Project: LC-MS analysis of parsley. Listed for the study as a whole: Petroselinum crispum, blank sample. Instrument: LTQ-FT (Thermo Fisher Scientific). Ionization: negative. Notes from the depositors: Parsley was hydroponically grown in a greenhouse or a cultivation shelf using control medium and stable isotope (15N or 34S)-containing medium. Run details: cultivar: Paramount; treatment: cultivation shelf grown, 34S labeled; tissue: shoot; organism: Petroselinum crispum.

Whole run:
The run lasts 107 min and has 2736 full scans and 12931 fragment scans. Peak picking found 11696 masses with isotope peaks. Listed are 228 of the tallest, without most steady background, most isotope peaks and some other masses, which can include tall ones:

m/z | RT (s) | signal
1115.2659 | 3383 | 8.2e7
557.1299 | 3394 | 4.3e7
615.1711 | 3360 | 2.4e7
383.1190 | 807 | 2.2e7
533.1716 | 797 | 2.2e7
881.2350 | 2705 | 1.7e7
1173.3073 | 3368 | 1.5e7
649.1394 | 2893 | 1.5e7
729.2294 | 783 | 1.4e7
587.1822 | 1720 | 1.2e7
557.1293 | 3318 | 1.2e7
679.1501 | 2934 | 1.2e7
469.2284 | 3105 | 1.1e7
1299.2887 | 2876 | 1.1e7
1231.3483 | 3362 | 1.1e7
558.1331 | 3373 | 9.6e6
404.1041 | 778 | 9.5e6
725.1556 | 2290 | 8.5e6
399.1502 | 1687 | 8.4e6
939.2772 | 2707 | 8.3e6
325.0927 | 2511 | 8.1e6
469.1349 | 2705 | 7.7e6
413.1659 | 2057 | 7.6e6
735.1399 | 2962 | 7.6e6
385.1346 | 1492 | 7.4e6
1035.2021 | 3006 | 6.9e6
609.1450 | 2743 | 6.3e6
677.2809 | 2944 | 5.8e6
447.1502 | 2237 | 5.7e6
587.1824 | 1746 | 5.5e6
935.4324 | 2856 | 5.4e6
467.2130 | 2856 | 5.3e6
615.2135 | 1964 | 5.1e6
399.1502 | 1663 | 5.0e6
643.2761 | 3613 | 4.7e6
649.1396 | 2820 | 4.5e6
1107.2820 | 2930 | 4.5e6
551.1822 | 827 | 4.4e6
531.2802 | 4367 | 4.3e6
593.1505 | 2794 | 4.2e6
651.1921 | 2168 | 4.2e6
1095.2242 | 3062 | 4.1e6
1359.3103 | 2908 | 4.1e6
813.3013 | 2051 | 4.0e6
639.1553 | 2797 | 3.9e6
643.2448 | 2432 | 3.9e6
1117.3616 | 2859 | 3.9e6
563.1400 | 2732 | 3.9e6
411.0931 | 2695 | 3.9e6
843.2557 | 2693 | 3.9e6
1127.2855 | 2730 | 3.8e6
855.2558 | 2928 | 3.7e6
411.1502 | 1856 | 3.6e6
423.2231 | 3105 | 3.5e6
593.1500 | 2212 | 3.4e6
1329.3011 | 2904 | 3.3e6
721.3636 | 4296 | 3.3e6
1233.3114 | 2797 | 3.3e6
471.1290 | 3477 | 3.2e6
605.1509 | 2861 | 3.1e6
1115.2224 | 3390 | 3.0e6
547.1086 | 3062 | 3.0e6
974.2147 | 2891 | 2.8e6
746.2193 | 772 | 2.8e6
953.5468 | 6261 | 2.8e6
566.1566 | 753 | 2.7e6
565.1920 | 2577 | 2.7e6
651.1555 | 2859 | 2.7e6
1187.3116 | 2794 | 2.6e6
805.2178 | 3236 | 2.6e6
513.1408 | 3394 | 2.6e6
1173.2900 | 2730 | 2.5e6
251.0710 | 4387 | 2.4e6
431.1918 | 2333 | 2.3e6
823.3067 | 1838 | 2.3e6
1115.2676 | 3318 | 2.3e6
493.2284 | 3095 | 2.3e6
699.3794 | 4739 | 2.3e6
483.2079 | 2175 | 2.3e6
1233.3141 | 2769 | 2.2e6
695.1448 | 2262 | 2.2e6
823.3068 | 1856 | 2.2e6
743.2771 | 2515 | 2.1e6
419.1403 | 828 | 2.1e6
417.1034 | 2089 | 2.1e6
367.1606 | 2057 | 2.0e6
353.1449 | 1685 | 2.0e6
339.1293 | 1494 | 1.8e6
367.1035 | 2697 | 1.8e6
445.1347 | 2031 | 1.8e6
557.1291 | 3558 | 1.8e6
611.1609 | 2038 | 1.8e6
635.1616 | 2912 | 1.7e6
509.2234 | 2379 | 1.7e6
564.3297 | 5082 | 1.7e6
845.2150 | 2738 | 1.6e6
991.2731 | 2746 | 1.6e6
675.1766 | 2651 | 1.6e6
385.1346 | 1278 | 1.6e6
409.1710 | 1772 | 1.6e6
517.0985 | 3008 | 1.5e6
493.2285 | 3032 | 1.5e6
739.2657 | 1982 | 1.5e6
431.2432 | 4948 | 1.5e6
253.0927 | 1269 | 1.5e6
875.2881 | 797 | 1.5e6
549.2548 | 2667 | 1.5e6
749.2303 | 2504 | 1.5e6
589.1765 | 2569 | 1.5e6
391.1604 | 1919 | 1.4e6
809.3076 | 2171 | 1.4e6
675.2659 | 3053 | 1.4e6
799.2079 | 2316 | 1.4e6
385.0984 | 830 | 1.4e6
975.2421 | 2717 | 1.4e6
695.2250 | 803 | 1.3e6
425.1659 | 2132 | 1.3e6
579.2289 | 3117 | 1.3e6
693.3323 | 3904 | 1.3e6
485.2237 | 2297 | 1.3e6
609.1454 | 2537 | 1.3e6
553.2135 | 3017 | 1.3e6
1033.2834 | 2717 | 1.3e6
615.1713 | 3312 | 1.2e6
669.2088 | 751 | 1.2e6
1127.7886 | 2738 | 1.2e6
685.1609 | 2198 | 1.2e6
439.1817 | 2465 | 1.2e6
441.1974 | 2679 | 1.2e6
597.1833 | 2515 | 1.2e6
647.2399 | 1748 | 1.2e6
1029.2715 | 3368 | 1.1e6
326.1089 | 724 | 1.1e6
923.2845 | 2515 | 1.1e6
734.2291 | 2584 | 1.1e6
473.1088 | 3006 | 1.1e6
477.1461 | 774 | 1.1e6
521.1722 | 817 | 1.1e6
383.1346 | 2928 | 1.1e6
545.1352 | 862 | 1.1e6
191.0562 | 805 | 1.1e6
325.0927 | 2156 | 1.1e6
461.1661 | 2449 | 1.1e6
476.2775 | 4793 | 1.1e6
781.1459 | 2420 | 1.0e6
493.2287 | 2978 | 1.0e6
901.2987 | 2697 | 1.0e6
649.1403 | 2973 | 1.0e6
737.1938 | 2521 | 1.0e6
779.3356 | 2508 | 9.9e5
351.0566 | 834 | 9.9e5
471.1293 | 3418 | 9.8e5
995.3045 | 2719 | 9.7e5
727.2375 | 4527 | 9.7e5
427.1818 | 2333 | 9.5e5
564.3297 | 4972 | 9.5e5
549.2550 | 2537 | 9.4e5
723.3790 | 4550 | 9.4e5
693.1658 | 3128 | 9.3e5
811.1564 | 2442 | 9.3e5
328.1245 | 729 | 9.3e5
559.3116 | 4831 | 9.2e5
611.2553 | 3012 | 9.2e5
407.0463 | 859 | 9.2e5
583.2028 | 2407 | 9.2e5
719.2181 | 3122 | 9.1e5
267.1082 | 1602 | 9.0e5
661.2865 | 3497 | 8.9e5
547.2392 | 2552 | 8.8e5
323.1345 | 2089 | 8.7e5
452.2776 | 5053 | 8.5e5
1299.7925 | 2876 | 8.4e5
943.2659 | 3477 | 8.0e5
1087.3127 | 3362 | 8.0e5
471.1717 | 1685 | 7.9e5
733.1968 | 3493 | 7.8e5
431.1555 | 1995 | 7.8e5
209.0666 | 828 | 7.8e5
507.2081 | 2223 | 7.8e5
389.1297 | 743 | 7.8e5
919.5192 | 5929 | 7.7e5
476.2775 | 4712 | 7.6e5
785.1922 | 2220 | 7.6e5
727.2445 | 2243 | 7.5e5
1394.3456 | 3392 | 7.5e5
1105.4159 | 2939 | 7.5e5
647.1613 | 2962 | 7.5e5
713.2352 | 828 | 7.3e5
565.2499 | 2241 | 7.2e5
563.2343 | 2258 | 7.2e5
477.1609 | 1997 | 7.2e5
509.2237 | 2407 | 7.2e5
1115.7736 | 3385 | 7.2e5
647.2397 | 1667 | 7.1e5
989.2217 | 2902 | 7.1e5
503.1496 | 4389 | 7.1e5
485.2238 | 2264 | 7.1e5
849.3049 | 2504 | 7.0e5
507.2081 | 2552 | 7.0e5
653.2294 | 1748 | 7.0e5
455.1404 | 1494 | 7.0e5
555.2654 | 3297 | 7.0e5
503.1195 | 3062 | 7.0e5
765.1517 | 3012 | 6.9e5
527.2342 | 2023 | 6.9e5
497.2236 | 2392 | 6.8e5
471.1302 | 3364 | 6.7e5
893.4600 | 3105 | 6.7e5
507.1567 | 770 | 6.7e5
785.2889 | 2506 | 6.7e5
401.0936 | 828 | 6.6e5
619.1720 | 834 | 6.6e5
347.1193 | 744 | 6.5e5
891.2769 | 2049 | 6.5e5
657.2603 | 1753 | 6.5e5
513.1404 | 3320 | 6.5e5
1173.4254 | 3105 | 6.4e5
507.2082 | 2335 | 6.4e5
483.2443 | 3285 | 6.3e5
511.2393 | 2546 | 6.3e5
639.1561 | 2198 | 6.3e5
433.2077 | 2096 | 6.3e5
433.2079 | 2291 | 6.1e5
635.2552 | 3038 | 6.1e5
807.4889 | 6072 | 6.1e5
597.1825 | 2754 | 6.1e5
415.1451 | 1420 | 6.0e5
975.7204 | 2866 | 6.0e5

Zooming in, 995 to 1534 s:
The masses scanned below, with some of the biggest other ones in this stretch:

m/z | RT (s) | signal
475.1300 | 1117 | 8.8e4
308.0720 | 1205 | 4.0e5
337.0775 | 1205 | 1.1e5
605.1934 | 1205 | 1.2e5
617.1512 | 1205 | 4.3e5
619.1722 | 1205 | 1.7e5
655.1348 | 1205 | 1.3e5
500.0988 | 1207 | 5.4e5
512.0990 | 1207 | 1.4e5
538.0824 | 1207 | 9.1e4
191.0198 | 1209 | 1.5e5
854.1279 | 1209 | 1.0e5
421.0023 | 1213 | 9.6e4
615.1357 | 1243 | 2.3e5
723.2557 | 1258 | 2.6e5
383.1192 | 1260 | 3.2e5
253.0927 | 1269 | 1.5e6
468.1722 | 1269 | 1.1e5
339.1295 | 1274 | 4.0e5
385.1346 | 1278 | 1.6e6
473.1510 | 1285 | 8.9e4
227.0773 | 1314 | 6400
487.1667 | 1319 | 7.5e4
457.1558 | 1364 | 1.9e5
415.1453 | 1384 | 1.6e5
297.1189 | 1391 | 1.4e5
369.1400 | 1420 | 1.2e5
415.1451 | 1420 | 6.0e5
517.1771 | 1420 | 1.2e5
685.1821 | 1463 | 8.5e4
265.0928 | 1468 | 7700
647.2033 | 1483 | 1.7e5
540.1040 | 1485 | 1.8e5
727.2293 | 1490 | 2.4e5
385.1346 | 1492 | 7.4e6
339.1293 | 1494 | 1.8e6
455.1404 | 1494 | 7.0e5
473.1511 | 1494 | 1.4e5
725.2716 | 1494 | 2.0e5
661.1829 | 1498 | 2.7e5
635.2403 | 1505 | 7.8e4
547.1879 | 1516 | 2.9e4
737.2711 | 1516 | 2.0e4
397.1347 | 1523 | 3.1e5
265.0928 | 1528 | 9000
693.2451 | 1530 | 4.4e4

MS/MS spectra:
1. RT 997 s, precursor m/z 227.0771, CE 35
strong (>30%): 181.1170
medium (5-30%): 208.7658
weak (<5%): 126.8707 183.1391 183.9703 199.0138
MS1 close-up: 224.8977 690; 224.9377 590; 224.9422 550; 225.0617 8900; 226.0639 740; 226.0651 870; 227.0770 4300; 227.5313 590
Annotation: Best ion formula, uncertain: C7H15O8-. This ion alone may not settle the call. Some main peaks are unassigned, so the spectrum may be mixed.

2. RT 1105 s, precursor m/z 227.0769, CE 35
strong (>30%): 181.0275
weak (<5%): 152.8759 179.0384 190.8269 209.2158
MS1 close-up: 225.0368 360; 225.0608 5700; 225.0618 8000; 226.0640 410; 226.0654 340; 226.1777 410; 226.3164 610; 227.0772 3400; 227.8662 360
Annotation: Best ion formula, uncertain: C7H15O8-. This ion alone may not settle the call. Some main peaks are unassigned, so the spectrum may be mixed.

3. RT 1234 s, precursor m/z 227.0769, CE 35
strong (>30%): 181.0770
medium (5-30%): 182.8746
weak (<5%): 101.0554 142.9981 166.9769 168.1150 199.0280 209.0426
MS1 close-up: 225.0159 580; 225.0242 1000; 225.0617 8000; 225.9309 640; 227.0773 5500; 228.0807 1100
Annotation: Best ion formula, uncertain: C7H15O8-. Some main peaks are unassigned, so the spectrum may be mixed.

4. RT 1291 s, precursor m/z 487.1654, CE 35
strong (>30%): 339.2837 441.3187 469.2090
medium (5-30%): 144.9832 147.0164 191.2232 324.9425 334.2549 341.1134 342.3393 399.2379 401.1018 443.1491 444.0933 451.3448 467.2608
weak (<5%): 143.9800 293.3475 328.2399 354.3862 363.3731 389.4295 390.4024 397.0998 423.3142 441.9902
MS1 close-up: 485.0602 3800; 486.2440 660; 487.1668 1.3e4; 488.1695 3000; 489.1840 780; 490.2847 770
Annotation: Best ion formula, uncertain: C18H31O15-. This scan alone may not settle the call. Some main peaks are unassigned, so the spectrum may be mixed.

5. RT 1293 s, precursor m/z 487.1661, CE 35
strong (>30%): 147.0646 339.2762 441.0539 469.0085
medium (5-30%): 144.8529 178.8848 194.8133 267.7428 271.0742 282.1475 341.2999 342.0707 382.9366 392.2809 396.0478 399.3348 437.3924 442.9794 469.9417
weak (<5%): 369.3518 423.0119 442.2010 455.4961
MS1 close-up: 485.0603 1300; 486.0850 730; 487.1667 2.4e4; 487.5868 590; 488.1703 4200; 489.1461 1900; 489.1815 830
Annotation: Best ion formula, uncertain: C18H31O15-. Some main peaks are unassigned, so the spectrum may be mixed.

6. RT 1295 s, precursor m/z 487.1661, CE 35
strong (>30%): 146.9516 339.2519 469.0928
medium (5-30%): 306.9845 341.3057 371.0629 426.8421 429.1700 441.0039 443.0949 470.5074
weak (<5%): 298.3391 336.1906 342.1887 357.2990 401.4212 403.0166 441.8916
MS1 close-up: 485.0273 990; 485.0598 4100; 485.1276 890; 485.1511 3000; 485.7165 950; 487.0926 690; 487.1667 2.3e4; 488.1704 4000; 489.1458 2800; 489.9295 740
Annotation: Best ion formula, uncertain: C18H31O15-. This scan alone may not settle the call. Some main peaks are unassigned, so the spectrum may be mixed.

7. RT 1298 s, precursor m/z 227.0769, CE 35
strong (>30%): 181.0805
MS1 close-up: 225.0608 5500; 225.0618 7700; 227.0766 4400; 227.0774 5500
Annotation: Best ion formula, uncertain: C7H15O8-. This scan alone may not settle the call. Some main peaks are unassigned, so the spectrum may be mixed.

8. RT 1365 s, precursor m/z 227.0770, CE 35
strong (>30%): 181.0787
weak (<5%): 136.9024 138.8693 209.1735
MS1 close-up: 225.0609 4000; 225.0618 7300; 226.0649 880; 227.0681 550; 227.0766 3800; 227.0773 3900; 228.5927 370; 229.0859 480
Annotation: Best ion formula, uncertain: C7H15O8-. This ion alone may not settle the call. Some main peaks are unassigned, so the spectrum may be mixed. The spectrum may be mixed.

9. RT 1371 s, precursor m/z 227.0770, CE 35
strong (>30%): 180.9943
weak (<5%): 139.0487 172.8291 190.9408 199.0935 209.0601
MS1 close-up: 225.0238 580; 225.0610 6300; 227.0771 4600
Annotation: Best ion formula, uncertain: C7H15O8-. This ion alone may not settle the call. Some main peaks are unassigned, so the spectrum may be mixed.

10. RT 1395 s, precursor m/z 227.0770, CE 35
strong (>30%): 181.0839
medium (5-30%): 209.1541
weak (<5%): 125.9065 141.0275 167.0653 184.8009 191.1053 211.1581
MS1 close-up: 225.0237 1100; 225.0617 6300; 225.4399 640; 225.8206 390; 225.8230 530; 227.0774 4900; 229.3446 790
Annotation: Best ion formula, uncertain: C7H15O8-. This ion alone may not settle the call. Some main peaks are unassigned, so the spectrum may be mixed.

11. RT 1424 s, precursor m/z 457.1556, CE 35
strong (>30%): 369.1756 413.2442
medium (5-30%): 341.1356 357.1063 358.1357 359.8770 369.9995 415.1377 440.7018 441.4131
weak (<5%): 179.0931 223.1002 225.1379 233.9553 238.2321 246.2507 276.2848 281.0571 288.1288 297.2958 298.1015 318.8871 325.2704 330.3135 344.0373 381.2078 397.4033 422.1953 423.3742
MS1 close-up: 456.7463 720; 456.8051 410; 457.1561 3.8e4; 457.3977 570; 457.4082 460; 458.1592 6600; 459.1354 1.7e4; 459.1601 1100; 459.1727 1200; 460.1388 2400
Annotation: Best ion formula, uncertain: C17H29O14-. This ion alone may not settle the call. Some main peaks are unassigned, so the spectrum may be mixed.

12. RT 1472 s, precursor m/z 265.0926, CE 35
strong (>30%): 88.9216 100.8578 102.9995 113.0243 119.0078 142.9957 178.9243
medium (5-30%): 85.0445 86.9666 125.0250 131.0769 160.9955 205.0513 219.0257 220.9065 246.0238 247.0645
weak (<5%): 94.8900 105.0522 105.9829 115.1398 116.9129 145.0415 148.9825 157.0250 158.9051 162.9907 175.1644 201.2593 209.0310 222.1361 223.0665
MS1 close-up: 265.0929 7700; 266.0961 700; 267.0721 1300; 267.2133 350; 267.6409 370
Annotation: Best ion formula, uncertain: C10H17O8-. Some main peaks are unassigned, so the spectrum may be mixed.

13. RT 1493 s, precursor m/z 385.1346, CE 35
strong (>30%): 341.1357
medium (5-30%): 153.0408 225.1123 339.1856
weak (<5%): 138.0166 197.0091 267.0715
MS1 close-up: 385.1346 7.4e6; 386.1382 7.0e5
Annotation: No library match. Formula candidates: C15H21N4O8- 0.10.

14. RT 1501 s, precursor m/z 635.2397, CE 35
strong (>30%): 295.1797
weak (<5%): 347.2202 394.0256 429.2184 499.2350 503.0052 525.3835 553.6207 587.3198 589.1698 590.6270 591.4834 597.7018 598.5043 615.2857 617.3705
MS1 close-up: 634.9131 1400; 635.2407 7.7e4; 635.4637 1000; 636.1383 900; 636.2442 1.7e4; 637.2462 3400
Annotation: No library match. Formula candidates: C37H35N2O8- 0.22.

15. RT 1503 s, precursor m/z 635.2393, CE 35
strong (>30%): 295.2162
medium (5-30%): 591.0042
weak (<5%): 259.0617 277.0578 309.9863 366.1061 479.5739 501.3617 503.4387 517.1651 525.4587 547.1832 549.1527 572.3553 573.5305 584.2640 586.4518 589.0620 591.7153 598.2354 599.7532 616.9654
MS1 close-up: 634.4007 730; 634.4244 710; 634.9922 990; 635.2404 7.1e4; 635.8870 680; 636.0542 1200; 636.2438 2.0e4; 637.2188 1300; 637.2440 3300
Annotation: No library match. Formula candidates: C29H39N4O10S- 0.11.

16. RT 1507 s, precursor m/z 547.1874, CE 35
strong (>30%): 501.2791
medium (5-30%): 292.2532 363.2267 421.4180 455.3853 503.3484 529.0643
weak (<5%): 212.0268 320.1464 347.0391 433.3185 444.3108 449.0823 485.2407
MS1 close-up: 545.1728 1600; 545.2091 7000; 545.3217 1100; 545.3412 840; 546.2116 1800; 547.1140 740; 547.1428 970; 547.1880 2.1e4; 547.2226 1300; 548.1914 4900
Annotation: Best ion formula, uncertain: C20H35O17-. Some main peaks are unassigned, so the spectrum may be mixed.

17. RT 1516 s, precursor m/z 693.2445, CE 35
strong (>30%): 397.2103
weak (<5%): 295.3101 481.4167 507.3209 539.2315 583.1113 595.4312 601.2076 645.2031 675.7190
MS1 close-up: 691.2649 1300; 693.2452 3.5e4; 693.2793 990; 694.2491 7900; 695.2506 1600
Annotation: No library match. Formula candidates: C39H37N2O10- 0.32.

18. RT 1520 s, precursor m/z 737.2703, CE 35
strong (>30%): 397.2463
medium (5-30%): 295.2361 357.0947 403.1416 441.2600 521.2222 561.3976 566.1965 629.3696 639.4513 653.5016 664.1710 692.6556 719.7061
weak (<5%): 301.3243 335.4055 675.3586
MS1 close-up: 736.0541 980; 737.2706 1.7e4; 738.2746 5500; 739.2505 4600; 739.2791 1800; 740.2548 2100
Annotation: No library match. Formula candidates: C41H41N2O11- 0.21.

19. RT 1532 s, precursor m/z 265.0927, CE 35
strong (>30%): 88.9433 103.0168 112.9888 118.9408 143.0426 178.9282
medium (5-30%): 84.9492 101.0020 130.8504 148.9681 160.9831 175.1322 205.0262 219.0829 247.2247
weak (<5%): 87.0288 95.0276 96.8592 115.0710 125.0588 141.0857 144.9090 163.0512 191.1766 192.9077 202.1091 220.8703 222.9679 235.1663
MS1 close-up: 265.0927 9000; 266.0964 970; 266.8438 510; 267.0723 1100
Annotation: Best ion formula, uncertain: C10H17O8-. Some main peaks are unassigned, so the spectrum may be mixed.

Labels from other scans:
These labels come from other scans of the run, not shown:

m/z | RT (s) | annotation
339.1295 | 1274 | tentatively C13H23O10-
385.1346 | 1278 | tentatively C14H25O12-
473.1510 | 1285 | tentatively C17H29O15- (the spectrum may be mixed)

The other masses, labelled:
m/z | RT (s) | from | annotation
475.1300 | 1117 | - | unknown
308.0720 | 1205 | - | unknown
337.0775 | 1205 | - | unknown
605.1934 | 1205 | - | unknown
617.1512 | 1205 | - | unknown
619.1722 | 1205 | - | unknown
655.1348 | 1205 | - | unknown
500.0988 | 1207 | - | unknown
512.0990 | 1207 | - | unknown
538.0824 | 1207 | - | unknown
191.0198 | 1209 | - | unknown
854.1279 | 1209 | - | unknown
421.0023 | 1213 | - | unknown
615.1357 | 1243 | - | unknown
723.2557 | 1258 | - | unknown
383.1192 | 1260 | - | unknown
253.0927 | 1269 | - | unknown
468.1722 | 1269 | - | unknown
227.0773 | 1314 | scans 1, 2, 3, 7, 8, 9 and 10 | tentatively C7H15O8- (the spectrum may be mixed)
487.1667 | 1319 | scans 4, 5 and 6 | tentatively C18H31O15- (the spectrum may be mixed)
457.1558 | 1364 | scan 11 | tentatively C17H29O14- (the spectrum may be mixed)
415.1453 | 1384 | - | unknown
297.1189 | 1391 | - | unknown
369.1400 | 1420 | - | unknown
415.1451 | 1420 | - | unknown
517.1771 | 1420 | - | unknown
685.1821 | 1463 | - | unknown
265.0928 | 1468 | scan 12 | tentatively C10H17O8- (the spectrum may be mixed)
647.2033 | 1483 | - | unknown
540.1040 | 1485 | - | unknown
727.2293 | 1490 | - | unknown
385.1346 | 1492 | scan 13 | unknown
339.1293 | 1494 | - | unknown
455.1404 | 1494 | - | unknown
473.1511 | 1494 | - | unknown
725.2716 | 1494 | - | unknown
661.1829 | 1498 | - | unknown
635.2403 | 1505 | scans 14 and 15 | unknown
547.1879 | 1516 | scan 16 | tentatively C20H35O17- (the spectrum may be mixed)
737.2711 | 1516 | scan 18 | unknown
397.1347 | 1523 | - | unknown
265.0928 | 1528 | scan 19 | tentatively C10H17O8- (the spectrum may be mixed)
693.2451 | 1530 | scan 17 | unknown